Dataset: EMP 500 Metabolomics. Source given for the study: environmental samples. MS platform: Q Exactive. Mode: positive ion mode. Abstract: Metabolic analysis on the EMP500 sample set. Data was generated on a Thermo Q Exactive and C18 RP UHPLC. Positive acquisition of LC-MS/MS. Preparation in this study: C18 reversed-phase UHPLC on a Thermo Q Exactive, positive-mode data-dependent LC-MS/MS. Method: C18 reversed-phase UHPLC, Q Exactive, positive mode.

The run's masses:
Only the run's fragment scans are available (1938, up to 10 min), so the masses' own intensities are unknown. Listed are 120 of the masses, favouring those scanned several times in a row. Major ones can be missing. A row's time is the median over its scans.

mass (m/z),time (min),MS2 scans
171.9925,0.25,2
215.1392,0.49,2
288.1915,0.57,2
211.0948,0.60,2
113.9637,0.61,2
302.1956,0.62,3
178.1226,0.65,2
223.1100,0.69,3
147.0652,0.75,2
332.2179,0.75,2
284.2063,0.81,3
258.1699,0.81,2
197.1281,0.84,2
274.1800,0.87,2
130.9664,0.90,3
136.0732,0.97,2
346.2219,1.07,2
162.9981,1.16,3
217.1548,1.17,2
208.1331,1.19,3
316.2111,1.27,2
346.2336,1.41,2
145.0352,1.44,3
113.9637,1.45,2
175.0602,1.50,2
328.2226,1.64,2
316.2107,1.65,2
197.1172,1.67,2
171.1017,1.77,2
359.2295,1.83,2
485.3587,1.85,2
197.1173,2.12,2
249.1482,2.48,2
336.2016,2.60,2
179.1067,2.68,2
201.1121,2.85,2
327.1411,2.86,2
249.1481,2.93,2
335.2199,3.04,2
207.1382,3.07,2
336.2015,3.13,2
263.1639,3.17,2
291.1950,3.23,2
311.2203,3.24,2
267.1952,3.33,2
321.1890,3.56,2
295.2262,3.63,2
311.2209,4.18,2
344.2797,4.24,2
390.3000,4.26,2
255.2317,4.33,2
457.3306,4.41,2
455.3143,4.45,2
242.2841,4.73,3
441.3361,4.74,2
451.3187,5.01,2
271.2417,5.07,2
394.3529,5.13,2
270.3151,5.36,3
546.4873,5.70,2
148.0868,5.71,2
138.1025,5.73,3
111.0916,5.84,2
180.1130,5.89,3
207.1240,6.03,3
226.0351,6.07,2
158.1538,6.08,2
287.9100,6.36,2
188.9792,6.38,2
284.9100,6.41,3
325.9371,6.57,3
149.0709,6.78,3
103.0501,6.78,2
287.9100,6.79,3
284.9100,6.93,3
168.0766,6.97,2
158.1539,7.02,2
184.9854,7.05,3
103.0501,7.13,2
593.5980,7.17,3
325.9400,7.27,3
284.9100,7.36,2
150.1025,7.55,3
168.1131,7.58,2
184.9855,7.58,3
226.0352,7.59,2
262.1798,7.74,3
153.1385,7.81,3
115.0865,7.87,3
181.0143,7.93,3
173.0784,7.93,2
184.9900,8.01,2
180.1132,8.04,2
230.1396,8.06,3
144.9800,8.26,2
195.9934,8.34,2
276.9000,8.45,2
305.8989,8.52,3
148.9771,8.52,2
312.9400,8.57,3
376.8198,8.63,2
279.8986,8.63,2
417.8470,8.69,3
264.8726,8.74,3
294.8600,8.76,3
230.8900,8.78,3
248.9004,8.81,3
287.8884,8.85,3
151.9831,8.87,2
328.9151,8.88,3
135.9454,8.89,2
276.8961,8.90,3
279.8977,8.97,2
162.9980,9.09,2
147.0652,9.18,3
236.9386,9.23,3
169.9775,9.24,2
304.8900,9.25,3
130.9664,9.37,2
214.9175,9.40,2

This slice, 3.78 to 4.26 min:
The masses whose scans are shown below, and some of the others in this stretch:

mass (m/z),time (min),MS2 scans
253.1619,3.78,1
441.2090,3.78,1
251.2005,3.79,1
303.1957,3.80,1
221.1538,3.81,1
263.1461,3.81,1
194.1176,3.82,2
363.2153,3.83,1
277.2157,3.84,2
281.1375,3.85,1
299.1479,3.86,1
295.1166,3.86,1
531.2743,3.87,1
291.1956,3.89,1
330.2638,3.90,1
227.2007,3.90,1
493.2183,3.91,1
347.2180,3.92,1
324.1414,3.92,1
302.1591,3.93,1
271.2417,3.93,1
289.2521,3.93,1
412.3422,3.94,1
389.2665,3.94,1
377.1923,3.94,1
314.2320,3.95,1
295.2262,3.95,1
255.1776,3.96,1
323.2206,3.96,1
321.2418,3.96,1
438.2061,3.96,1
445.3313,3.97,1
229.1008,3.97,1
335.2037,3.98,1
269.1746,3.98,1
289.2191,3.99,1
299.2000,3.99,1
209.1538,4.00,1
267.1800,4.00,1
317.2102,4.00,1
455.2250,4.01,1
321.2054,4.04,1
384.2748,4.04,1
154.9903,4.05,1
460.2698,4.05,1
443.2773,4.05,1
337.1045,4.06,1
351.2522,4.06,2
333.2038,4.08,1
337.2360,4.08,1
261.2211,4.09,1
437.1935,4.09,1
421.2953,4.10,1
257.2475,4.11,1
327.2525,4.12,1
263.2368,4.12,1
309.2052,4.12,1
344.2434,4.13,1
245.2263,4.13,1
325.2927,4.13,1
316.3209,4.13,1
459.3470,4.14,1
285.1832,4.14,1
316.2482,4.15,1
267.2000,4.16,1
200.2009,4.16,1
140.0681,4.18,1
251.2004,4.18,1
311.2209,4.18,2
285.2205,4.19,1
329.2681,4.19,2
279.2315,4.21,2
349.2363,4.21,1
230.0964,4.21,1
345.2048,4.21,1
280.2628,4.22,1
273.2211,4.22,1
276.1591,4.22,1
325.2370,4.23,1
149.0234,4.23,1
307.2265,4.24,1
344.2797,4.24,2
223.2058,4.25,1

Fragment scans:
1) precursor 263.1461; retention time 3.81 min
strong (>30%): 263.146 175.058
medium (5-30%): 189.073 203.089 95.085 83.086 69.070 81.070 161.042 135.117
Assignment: Composition C16H23OS+; not identified further. Confidence 0.99.
Peaks: 263.146: C16H23OS+ (precursor); 203.089: C13H15S+ loss of C3H8O; 189.073: C12H13S+ loss of C4H10O; 175.058: C11H11S+ loss of C5H12O; 161.042: C10H9S+ loss of C6H14O; 135.117: C10H15+ loss of C6H8OS; 95.085: C7H11+ loss of C9H12OS; 83.086: C6H11+ loss of C10H12OS; 81.070: C6H9+ loss of C10H14OS; 69.070: C5H9+ loss of C11H14OS

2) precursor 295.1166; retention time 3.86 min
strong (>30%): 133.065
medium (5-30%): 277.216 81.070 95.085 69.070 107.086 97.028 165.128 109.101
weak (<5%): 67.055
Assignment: Composition C15H19O6+; not identified further. Confidence 0.95.
Peaks: 165.128: C11H17O+ loss of C4H2O5; 133.065: C9H9O+ loss of C6H10O5; 109.101: C8H13+ loss of C7H6O6; 107.086: C8H11+ loss of C7H8O6; 97.028: C5H5O2+ loss of C10H14O4; 95.085: C7H11+; 81.070: C6H9+; 69.070: C5H9+; 67.055: C5H7+

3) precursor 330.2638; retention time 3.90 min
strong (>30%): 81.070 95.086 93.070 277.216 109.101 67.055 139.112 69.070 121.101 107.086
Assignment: [M+NH4]+ of C18H32O4; a weak lead is CCCCCC1OC1CC1OC1CCCCCCCC(=O)O or something close to it. Confidence 0.51.
Structure candidates for C18H32O4 [M+NH4]+, most likely first: 0.41 CCCCCC1OC1CC1OC1CCCCCCCC(=O)O; 0.59 not listed
Peaks: 277.216: C18H29O2+ loss of 2 H2O + NH3; 139.112: C9H15O+ loss of C9H21NO3; 121.101: C9H13+; 109.101: C8H13+; 107.086: C8H11+; 95.086: C7H11+; 93.070: C7H9+; 81.070: C6H9+; 69.070: C5H9+; 67.055: C5H7+

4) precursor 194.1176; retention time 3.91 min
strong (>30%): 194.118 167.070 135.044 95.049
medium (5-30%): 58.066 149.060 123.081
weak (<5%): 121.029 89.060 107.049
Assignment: Likely formula C11H15NO2 ([M+H]+, ion C11H16NO2+). Confidence 0.74.
Peaks: 194.118: C11H16NO2+ (precursor); 149.060: C9H9O2+ loss of C2H7N; 135.044: C8H7O2+ loss of C3H9N; 123.081: C8H11O+ loss of C3H5NO; 121.029: C7H5O2+ loss of C4H11N; 95.049: C6H7O+ loss of C5H9NO; 58.066: C3H8N+ loss of C8H8O2

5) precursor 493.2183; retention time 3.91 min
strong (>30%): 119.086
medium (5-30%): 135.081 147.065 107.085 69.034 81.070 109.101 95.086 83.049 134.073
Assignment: Low-mass fragments fit 135.081 C9H11O+, 119.086 C9H11+, 109.101 C8H13+, 107.085 C8H11+, 95.086 C7H11+, 83.049 C5H7O+, 81.070 C6H9+, 69.034 C4H5O+. Tentative formulas, best first: C24H33N2O9+, score 0.37.

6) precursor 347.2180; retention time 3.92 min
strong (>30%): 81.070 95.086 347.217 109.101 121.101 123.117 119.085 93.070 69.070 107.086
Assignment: Low-mass fragments fit 123.117 C9H15+, 121.101 C9H13+, 119.085 C9H11+, 109.101 C8H13+, 107.086 C8H11+, 95.086 C7H11+, 93.070 C7H9+, 81.070 C6H9+, 69.070 C5H9+. Tentative formulas, best first: C19H32NaO4+, score 0.09.

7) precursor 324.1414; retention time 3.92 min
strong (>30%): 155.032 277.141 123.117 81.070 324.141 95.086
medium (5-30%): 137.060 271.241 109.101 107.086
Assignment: Likely formula C14H23NO6 ([M+Na]+, ion C14H23NNaO6+). A better scan would help confirm this. Confidence 0.87.
Peaks: 324.141: C14H23NNaO6+ (precursor); 155.032: C5H8NaO4+ loss of C9H15NO2; 137.060: C8H9O2+ loss of C6H14NNaO4; 123.117: C9H15+; 109.101: C8H13+; 107.086: C8H11+; 95.086: C7H11+; 81.070: C6H9+

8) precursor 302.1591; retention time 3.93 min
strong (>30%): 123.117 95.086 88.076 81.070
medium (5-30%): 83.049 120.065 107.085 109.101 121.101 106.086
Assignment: Appears at about the same time as scan 7, and the two masses fit one molecule, C14H23NO6, as [M+Na]+ there and [M+H]+ here. That would make the ion C14H24NO6+.
Peaks: 123.117: C9H15+ loss of C5H9NO6; 121.101: C9H13+ loss of C5H11NO6; 109.101: C8H13+ loss of C6H11NO6; 107.085: C8H11+ loss of C6H13NO6; 95.086: C7H11+; 83.049: C5H7O+; 81.070: C6H9+

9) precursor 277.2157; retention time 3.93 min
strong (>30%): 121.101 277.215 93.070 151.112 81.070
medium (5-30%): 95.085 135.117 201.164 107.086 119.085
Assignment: Comes out with scan 3, and the two masses fit one molecule, C18H32O4, as [M+NH4]+ there and [M+H-2H2O]+ here. The ion is then C18H29O2+.
Peaks: 277.215: C18H29O2+ (precursor); 201.164: C15H21+ loss of C3H8O2; 151.112: C10H15O+ loss of C8H14O; 135.117: C10H15+ loss of C8H14O2; 121.101: C9H13+ loss of C9H16O2; 119.085: C9H11+ loss of C9H18O2; 107.086: C8H11+ loss of C10H18O2; 95.085: C7H11+ loss of C11H18O2; 93.070: C7H9+ loss of C11H20O2; 81.070: C6H9+ loss of C12H20O2

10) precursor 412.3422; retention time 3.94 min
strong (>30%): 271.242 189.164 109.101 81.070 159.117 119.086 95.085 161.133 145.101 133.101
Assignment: Tentative composition C24H46NO4+. Confidence 0.88.
Peaks: 189.164: C14H21+; 161.133: C12H17+; 159.117: C12H15+; 145.101: C11H13+; 133.101: C10H13+; 119.086: C9H11+; 109.101: C8H13+; 95.085: C7H11+; 81.070: C6H9+

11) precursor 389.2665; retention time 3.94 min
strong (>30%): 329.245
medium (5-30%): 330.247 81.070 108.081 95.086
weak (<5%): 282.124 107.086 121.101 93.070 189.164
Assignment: Likely formula C22H38O4 ([M+Na]+, ion C22H38NaO4+). Confidence 0.94.
Structure candidates for C22H38O4 [M+Na]+, most likely first: 0.07 CC(=O)OC1(C)CCC2C(C)(C)CCCC2(C)C1CCC(C)CC(=O)O; 0.05 C=CC(C)(O)CCC1C(C)(O)CC(OC(C)=O)C2C(C)(C)CCCC21C; 0.88 not listed
Peaks: 329.245: C20H34NaO2+ loss of C2H4O2; 121.101: C9H13+; 107.086: C8H11+; 95.086: C7H11+; 81.070: C6H9+

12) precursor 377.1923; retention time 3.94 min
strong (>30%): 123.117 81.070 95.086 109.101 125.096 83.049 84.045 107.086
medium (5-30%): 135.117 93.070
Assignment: Low-mass fragments fit 135.117 C10H15+, 125.096 C8H13O+, 123.117 C9H15+, 109.101 C8H13+, 107.086 C8H11+, 95.086 C7H11+, 93.070 C7H9+, 84.045 C4H6NO+, 83.049 C5H7O+, 81.070 C6H9+. Tentative formulas, best first: C16H29N2O8+, score 0.47.

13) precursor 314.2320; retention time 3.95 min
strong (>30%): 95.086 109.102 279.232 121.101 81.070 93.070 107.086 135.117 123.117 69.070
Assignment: Tentative composition C17H32NO4+. Confidence 0.83.
Peaks: 135.117: C10H15+ loss of C7H17NO4; 123.117: C9H15+ loss of C8H17NO4; 121.101: C9H13+ loss of C8H19NO4; 109.102: C8H13+; 107.086: C8H11+; 95.086: C7H11+; 93.070: C7H9+; 81.070: C6H9+; 69.070: C5H9+

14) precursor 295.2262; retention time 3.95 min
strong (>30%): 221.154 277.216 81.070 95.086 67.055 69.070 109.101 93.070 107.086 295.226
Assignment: Elutes with scan 3, and the two masses fit one molecule, C18H32O4, as [M+NH4]+ there and [M+H-H2O]+ here. The ion is then C18H31O3+.
Peaks: 295.226: C18H31O3+ (precursor); 277.216: C18H29O2+ loss of H2O; 221.154: C14H21O2+ loss of C4H10O; 109.101: C8H13+ loss of C10H18O3; 107.086: C8H11+ loss of C10H20O3; 95.086: C7H11+; 93.070: C7H9+; 81.070: C6H9+; 69.070: C5H9+; 67.055: C5H7+

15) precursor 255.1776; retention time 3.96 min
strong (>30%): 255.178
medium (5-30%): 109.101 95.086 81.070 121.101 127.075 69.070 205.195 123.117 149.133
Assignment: Tentative composition C15H27OS+. A better scan would help confirm this. Confidence 0.75.
Peaks: 255.178: C15H27OS+ (precursor); 205.195: C15H25+ loss of H2OS; 149.133: C11H17+ loss of C4H10OS; 123.117: C9H15+ loss of C6H12OS; 121.101: C9H13+ loss of C6H14OS; 109.101: C8H13+ loss of C7H14OS; 95.086: C7H11+ loss of C8H16OS; 81.070: C6H9+ loss of C9H18OS; 69.070: C5H9+ loss of C10H18OS

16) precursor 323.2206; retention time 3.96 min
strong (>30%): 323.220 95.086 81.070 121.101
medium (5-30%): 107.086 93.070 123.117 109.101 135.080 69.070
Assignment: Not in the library, but it fragments like 5-(1,2,4a,5-tetramethyl-7-oxo-3,4,8,8a-tetrahydro-2H-naphthalen-1-yl)-3-methylpentanoic acid (CC1=CC(=O)CC2C1(C)CCC(C)C2(C)CCC(C)CC(=O)O) offset by +1.9793 = +O -CH2. (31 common, 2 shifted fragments) So [M+H]+ of C19H30O4. The link is tentative.
Peaks: 323.220: C19H31O4+ (precursor); 135.080: C9H11O+ loss of C10H20O3; 123.117: C9H15+; 121.101: C9H13+; 109.101: C8H13+; 107.086: C8H11+; 95.086: C7H11+; 93.070: C7H9+; 81.070: C6H9+; 69.070: C5H9+

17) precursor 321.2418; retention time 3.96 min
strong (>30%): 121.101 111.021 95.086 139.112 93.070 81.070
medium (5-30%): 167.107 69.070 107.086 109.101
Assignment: Likely formula C20H32O3 ([M+H]+, ion C20H33O3+). A better scan would help confirm this. Confidence 0.81.
Structure candidates for C20H32O3 [M+H]+, most likely first: 0.24 CC1=CC(=O)CC2C1(C)CCC(C)C2(C)CCC(C)CC(=O)O; 0.11 12,15-Epoxy-13,14-dimethyloctadeca-12,14,16-trienoic acid, CC=Cc1oc(CCCCCCCCCCC(=O)O)c(C)c1C; 0.03 6-Oxocativic acid, CC1=CC(=O)C2C(C)(C)CCCC2(C)C1CCC(C)CC(=O)O; 0.62 not listed
Peaks: 167.107: C10H15O2+ loss of C10H18O; 139.112: C9H15O+ loss of C11H18O2; 121.101: C9H13+; 109.101: C8H13+; 107.086: C8H11+; 95.086: C7H11+; 93.070: C7H9+; 81.070: C6H9+; 69.070: C5H9+

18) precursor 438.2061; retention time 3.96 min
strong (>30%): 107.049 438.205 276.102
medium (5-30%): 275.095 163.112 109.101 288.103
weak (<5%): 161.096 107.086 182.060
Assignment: Tentative formulas, best first: C29H28NO3+, score 0.57; C21H32N3O5S+, score 0.41. If right, neutral C29H27NO3, [M+H]+. Under C29H28NO3+: peaks explained: 288.103 C19H14NO2+, 276.102 C18H14NO2+, 182.060 C12H8NO+, 163.112 C11H15O+, 161.096 C11H13O+, 109.101 C8H13+, 107.086 C8H11+, 107.049 C7H7O+.

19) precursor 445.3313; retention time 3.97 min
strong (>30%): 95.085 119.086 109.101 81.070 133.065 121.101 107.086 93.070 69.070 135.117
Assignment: Composition C28H45O4+; not identified further. Confidence 1.00.
Peaks: 135.117: C10H15+; 133.065: C9H9O+; 121.101: C9H13+; 119.086: C9H11+; 109.101: C8H13+; 107.086: C8H11+; 95.085: C7H11+; 93.070: C7H9+; 81.070: C6H9+; 69.070: C5H9+

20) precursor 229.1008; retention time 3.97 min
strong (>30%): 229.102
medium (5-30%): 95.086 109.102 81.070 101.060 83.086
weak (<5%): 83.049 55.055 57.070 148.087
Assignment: Low-mass fragments fit 109.102 C8H13+, 95.086 C7H11+, 83.086 C6H11+, 81.070 C6H9+, 57.070 C4H9+, 55.055 C4H7+. Tentative formulas, best first: C18H13+, score 0.57; C10H17N2O2S+, score 0.42.

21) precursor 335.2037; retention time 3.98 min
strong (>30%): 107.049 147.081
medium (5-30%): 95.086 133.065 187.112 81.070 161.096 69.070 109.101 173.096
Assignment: Low-mass fragments fit 109.101 C8H13+, 107.049 C7H7O+, 95.086 C7H11+, 81.070 C6H9+, 69.070 C5H9+. Tentative formulas, best first: C20H31O2S+, score 0.44.

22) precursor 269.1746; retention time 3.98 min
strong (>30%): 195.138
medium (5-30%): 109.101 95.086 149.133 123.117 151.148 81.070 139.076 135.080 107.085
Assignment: Likely formula C15H24O4 ([M+H]+, ion C15H25O4+). Confidence 0.89.
Peaks: 195.138: C12H19O2+ loss of C3H6O2; 151.148: C11H19+ loss of C4H6O4; 149.133: C11H17+ loss of C4H8O4; 139.076: C8H11O2+ loss of C7H14O2; 135.080: C9H11O+ loss of C6H14O3; 123.117: C9H15+ loss of C6H10O4; 109.101: C8H13+ loss of C7H12O4; 107.085: C8H11+ loss of C7H14O4; 95.086: C7H11+ loss of C8H14O4; 81.070: C6H9+ loss of C9H16O4

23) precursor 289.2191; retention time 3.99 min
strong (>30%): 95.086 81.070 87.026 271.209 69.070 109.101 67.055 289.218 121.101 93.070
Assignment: Precursor loses H2O to 271.209. Tentative formulas, best first: C16H33O2S+, score 0.53. If right, neutral C16H32O2S, [M+H]+. Under C16H33O2S+: fragment formulas: 271.209 C16H31OS+, 121.101 C9H13+, 109.101 C8H13+, 95.086 C7H11+, 93.070 C7H9+, 87.026 C4H7S+, 81.070 C6H9+, 69.070 C5H9+, 67.055 C5H7+.

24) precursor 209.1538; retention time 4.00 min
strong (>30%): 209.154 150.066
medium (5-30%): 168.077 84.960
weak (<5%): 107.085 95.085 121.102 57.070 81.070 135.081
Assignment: Composition C13H21O2+; not identified further. A better scan would help confirm this.

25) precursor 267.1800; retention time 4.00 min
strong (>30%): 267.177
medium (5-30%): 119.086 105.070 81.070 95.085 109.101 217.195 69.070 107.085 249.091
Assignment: Tentative formulas, best first: C12H27O6+, score 0.70. If right, neutral C12H26O6, [M+H]+. Under C12H27O6+: assigned ions: 119.086 C9H11+, 109.101 C8H13+, 107.085 C8H11+, 105.070 C8H9+, 95.085 C7H11+, 81.070 C6H9+, 69.070 C5H9+.

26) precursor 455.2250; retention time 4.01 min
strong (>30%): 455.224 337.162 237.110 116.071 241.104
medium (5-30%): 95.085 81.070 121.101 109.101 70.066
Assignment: Low-mass fragments fit 121.101 C9H13+, 116.071 C5H10NO2+, 109.101 C8H13+, 95.085 C7H11+, 81.070 C6H9+, 70.066 C4H8N+.

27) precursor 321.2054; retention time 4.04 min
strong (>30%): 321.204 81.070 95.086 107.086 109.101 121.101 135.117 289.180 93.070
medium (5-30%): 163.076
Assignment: Tentative composition C17H30NaO4+. Confidence 0.59.
Peaks: 321.204: C17H30NaO4+ (precursor); 163.076: C10H11O2+; 135.117: C10H15+ loss of C7H15NaO4; 121.101: C9H13+; 109.101: C8H13+; 107.086: C8H11+; 95.086: C7H11+; 93.070: C7H9+; 81.070: C6H9+

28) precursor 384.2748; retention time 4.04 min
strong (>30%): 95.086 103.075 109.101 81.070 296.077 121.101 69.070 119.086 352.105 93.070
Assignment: Likely formula C21H34O5 ([M+NH4]+, ion C21H38NO5+). Confidence 0.86.
Peaks: 121.101: C9H13+; 119.086: C9H11+; 109.101: C8H13+; 103.075: C5H11O2+; 95.086: C7H11+; 93.070: C7H9+; 81.070: C6H9+; 69.070: C5H9+

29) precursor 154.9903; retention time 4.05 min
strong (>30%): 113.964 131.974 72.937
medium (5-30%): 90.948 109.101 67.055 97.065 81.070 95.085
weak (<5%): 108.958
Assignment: Reads as inorganic or metal-containing ion. Confidence 0.80.

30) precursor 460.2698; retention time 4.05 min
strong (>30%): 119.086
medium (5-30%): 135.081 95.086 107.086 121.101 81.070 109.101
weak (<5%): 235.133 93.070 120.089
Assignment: Tentative composition C26H38NO6+. A better scan would help confirm this. Confidence 0.78.
Peaks: 235.133: C14H19O3+; 135.081: C9H11O+; 121.101: C9H13+; 119.086: C9H11+; 109.101: C8H13+; 107.086: C8H11+; 95.086: C7H11+; 93.070: C7H9+; 81.070: C6H9+

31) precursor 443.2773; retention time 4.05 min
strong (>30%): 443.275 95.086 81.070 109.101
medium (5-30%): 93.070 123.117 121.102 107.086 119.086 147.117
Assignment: Likely formula C25H40O5 ([M+Na]+, ion C25H40NaO5+). Another ion of the same compound would help confirm this. Confidence 0.87.
Peaks: 443.275: C25H40NaO5+ (precursor); 147.117: C11H15+; 123.117: C9H15+; 121.102: C9H13+; 119.086: C9H11+; 109.101: C8H13+; 107.086: C8H11+; 95.086: C7H11+; 93.070: C7H9+; 81.070: C6H9+

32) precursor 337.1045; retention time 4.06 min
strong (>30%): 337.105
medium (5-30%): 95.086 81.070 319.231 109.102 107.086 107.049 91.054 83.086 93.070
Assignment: Likely formula C18H18O5 ([M+Na]+, ion C18H18NaO5+). A better scan would help confirm this. Confidence 0.72.
Peaks: 337.105: C18H18NaO5+ (precursor); 109.102: C8H13+; 107.086: C8H11+; 107.049: C7H7O+; 95.086: C7H11+; 93.070: C7H9+; 91.054: C7H7+; 83.086: C6H11+; 81.070: C6H9+

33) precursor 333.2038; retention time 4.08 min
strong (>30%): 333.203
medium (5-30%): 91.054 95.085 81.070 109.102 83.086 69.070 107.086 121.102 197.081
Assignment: Likely formula C18H30O4 ([M+Na]+, ion C18H30NaO4+). Confidence 0.76.
Peaks: 333.203: C18H30NaO4+ (precursor); 197.081: C10H13O4+ loss of C8H17Na; 121.102: C9H13+; 109.102: C8H13+; 107.086: C8H11+; 95.085: C7H11+; 91.054: C7H7+; 83.086: C6H11+; 81.070: C6H9+; 69.070: C5H9+

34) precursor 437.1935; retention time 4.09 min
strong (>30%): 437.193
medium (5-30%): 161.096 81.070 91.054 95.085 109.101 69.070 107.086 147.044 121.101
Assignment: Tentative composition C24H30NaO6+. A better scan would help confirm this. Confidence 0.68.
Structure candidates for C24H30O6 [M+Na]+, most likely first: 0.17 Dimethyldibenzylidene sorbitol, Cc1ccc(C2OC3COC(c4ccc(C)c(C)c4)OC3C(C(O)CO)O2)cc1C; 0.05 CCc1ccc(C2OC3COC(c4ccc(CC)cc4)OC3C(C(O)CO)O2)cc1; 0.78 not listed
Peaks: 437.193: C24H30NaO6+ (precursor); 161.096: C11H13O+; 147.044: C9H7O2+; 121.101: C9H13+; 109.101: C8H13+; 107.086: C8H11+; 95.085: C7H11+; 91.054: C7H7+; 81.070: C6H9+; 69.070: C5H9+

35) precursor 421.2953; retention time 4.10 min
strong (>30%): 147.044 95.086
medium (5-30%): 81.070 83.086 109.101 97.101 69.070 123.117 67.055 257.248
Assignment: Elutes with scan 31, and together they fit one molecule, C25H40O5, as [M+Na]+ there and [M+H]+ here. That would make the ion C25H41O5+.
Peaks: 257.248: C16H33O2+ loss of C9H8O3; 147.044: C9H7O2+; 123.117: C9H15+; 109.101: C8H13+; 97.101: C7H13+; 95.086: C7H11+; 83.086: C6H11+; 81.070: C6H9+; 69.070: C5H9+; 67.055: C5H7+

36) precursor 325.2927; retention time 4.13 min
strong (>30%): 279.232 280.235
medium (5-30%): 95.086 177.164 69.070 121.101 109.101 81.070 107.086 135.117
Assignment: Low-mass fragments fit 121.101 C9H13+, 109.101 C8H13+, 107.086 C8H11+, 95.086 C7H11+, 81.070 C6H9+, 69.070 C5H9+.

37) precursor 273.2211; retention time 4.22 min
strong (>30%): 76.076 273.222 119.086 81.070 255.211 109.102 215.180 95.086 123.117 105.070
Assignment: Composition C19H29O+; not identified further. Confidence 0.99.
Peaks: 273.222: C19H29O+ (precursor); 255.211: C19H27+ loss of H2O; 215.180: C16H23+ loss of C3H6O; 123.117: C9H15+ loss of C10H14O; 119.086: C9H11+ loss of C10H18O; 109.102: C8H13+ loss of C11H16O; 105.070: C8H9+ loss of C11H20O; 95.086: C7H11+ loss of C12H18O; 81.070: C6H9+ loss of C13H20O

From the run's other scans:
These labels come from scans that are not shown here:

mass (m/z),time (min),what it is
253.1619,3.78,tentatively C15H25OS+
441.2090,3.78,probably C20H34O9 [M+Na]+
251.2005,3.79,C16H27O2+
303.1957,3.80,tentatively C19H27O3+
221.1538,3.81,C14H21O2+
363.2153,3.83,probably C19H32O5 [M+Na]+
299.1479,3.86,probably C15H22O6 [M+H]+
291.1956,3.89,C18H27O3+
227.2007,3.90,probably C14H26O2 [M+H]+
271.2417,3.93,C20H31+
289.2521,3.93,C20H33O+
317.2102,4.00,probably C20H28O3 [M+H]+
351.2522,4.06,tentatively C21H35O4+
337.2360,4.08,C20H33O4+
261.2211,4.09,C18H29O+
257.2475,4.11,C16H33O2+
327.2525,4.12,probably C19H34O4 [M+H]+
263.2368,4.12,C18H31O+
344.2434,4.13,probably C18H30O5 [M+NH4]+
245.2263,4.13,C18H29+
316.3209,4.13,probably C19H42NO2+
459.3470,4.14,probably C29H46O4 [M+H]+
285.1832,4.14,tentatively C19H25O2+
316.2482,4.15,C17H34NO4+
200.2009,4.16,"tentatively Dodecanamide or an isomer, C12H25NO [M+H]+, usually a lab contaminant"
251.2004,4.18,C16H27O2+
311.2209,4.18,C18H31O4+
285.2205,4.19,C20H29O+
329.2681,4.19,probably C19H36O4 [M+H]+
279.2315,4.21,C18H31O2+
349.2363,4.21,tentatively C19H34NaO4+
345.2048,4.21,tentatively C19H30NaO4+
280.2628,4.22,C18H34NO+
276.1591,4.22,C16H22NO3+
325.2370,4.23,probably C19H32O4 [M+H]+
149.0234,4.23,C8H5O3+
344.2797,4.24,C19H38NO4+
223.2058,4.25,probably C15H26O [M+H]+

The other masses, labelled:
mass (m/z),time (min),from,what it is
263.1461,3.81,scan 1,C16H23OS+
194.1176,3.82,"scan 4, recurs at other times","probably C11H15NO2 [M+H]+ (perhaps background, or a peak's tail)"
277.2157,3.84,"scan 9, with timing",probably [M+H-2H2O]+ of the molecule that gives 330.2638 (tentatively CCCCCC1OC1CC1OC1CCCCCCCC(=O)O or an isomer)
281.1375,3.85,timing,probably [M+H-H2O]+ of the molecule that gives 299.1479 (C15H22O6)
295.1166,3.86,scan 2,C15H19O6+
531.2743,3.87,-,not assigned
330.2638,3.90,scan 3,"tentatively CCCCCC1OC1CC1OC1CCCCCCCC(=O)O or an isomer, C18H32O4 [M+NH4]+"
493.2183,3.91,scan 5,not assigned
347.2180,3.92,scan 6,not assigned
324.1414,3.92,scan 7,probably C14H23NO6 [M+Na]+
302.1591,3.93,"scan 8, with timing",probably [M+H]+ of the molecule that gives 324.1414 (C14H23NO6)
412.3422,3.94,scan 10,tentatively C24H46NO4+
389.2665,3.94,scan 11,probably C22H38O4 [M+Na]+
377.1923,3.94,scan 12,not assigned
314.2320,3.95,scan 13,tentatively C17H32NO4+
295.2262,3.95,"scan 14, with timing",probably [M+H-H2O]+ of the molecule that gives 330.2638 (tentatively CCCCCC1OC1CC1OC1CCCCCCCC(=O)O or an isomer)
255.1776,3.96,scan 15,tentatively C15H27OS+
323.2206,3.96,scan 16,probably C19H30O4 [M+H]+
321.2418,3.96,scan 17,probably C20H32O3 [M+H]+
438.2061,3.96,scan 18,not assigned
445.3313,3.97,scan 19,C28H45O4+
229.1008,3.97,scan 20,not assigned
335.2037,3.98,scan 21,not assigned
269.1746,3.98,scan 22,probably C15H24O4 [M+H]+
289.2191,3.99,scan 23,not assigned
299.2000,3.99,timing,probably [M+H-H2O]+ of the molecule that gives 317.2102 (C20H28O3)
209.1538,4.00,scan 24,probably C13H21O2+
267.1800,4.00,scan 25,not assigned
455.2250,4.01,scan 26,not assigned
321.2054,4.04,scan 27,tentatively C17H30NaO4+
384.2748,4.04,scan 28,probably C21H34O5 [M+NH4]+
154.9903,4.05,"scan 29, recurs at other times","probably an inorganic or metal-containing ion (perhaps background, or a peak's tail)"
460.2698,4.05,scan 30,tentatively C26H38NO6+
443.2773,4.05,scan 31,probably C25H40O5 [M+Na]+
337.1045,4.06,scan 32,probably C18H18O5 [M+Na]+
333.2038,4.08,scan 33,probably C18H30O4 [M+Na]+
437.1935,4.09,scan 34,tentatively C24H30NaO6+
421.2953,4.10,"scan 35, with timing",probably [M+H]+ of the molecule that gives 443.2773 (C25H40O5)
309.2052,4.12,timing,probably [M+H-H2O]+ of the molecule that gives 344.2434 (C18H30O5)
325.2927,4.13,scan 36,not assigned
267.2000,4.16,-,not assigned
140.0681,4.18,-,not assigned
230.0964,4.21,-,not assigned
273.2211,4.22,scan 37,C19H29O+
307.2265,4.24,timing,probably [M+H-H2O]+ of the molecule that gives 325.2370 (C19H32O4)

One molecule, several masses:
- At 3.86 min, 2 masses probably come from one molecule, C15H22O6: 299.1479 [M+H]+ and 281.1375 [M+H-H2O]+.
- At 3.90 min, 3 masses probably come from one molecule, tentatively CCCCCC1OC1CC1OC1CCCCCCCC(=O)O or an isomer (C18H32O4): 330.2638 [M+NH4]+, 295.2262 [M+H-H2O]+ and 277.2157 [M+H-2H2O]+.
- At 3.92 min, 2 masses probably come from one molecule, C14H23NO6: 324.1414 [M+Na]+ and 302.1591 [M+H]+.
- At 4.00 min, 2 masses probably come from one molecule, C20H28O3: 317.2102 [M+H]+ and 299.2000 [M+H-H2O]+.
- At 4.05 min, 2 masses probably come from one molecule, C25H40O5: 443.2773 [M+Na]+ and 421.2953 [M+H]+.
- At 4.13 min, 2 masses probably come from one molecule, C18H30O5: 344.2434 [M+NH4]+ and 309.2052 [M+H-H2O]+.
- At 4.23 min, 2 masses probably come from one molecule, C19H32O4: 325.2370 [M+H]+ and 307.2265 [M+H-H2O]+.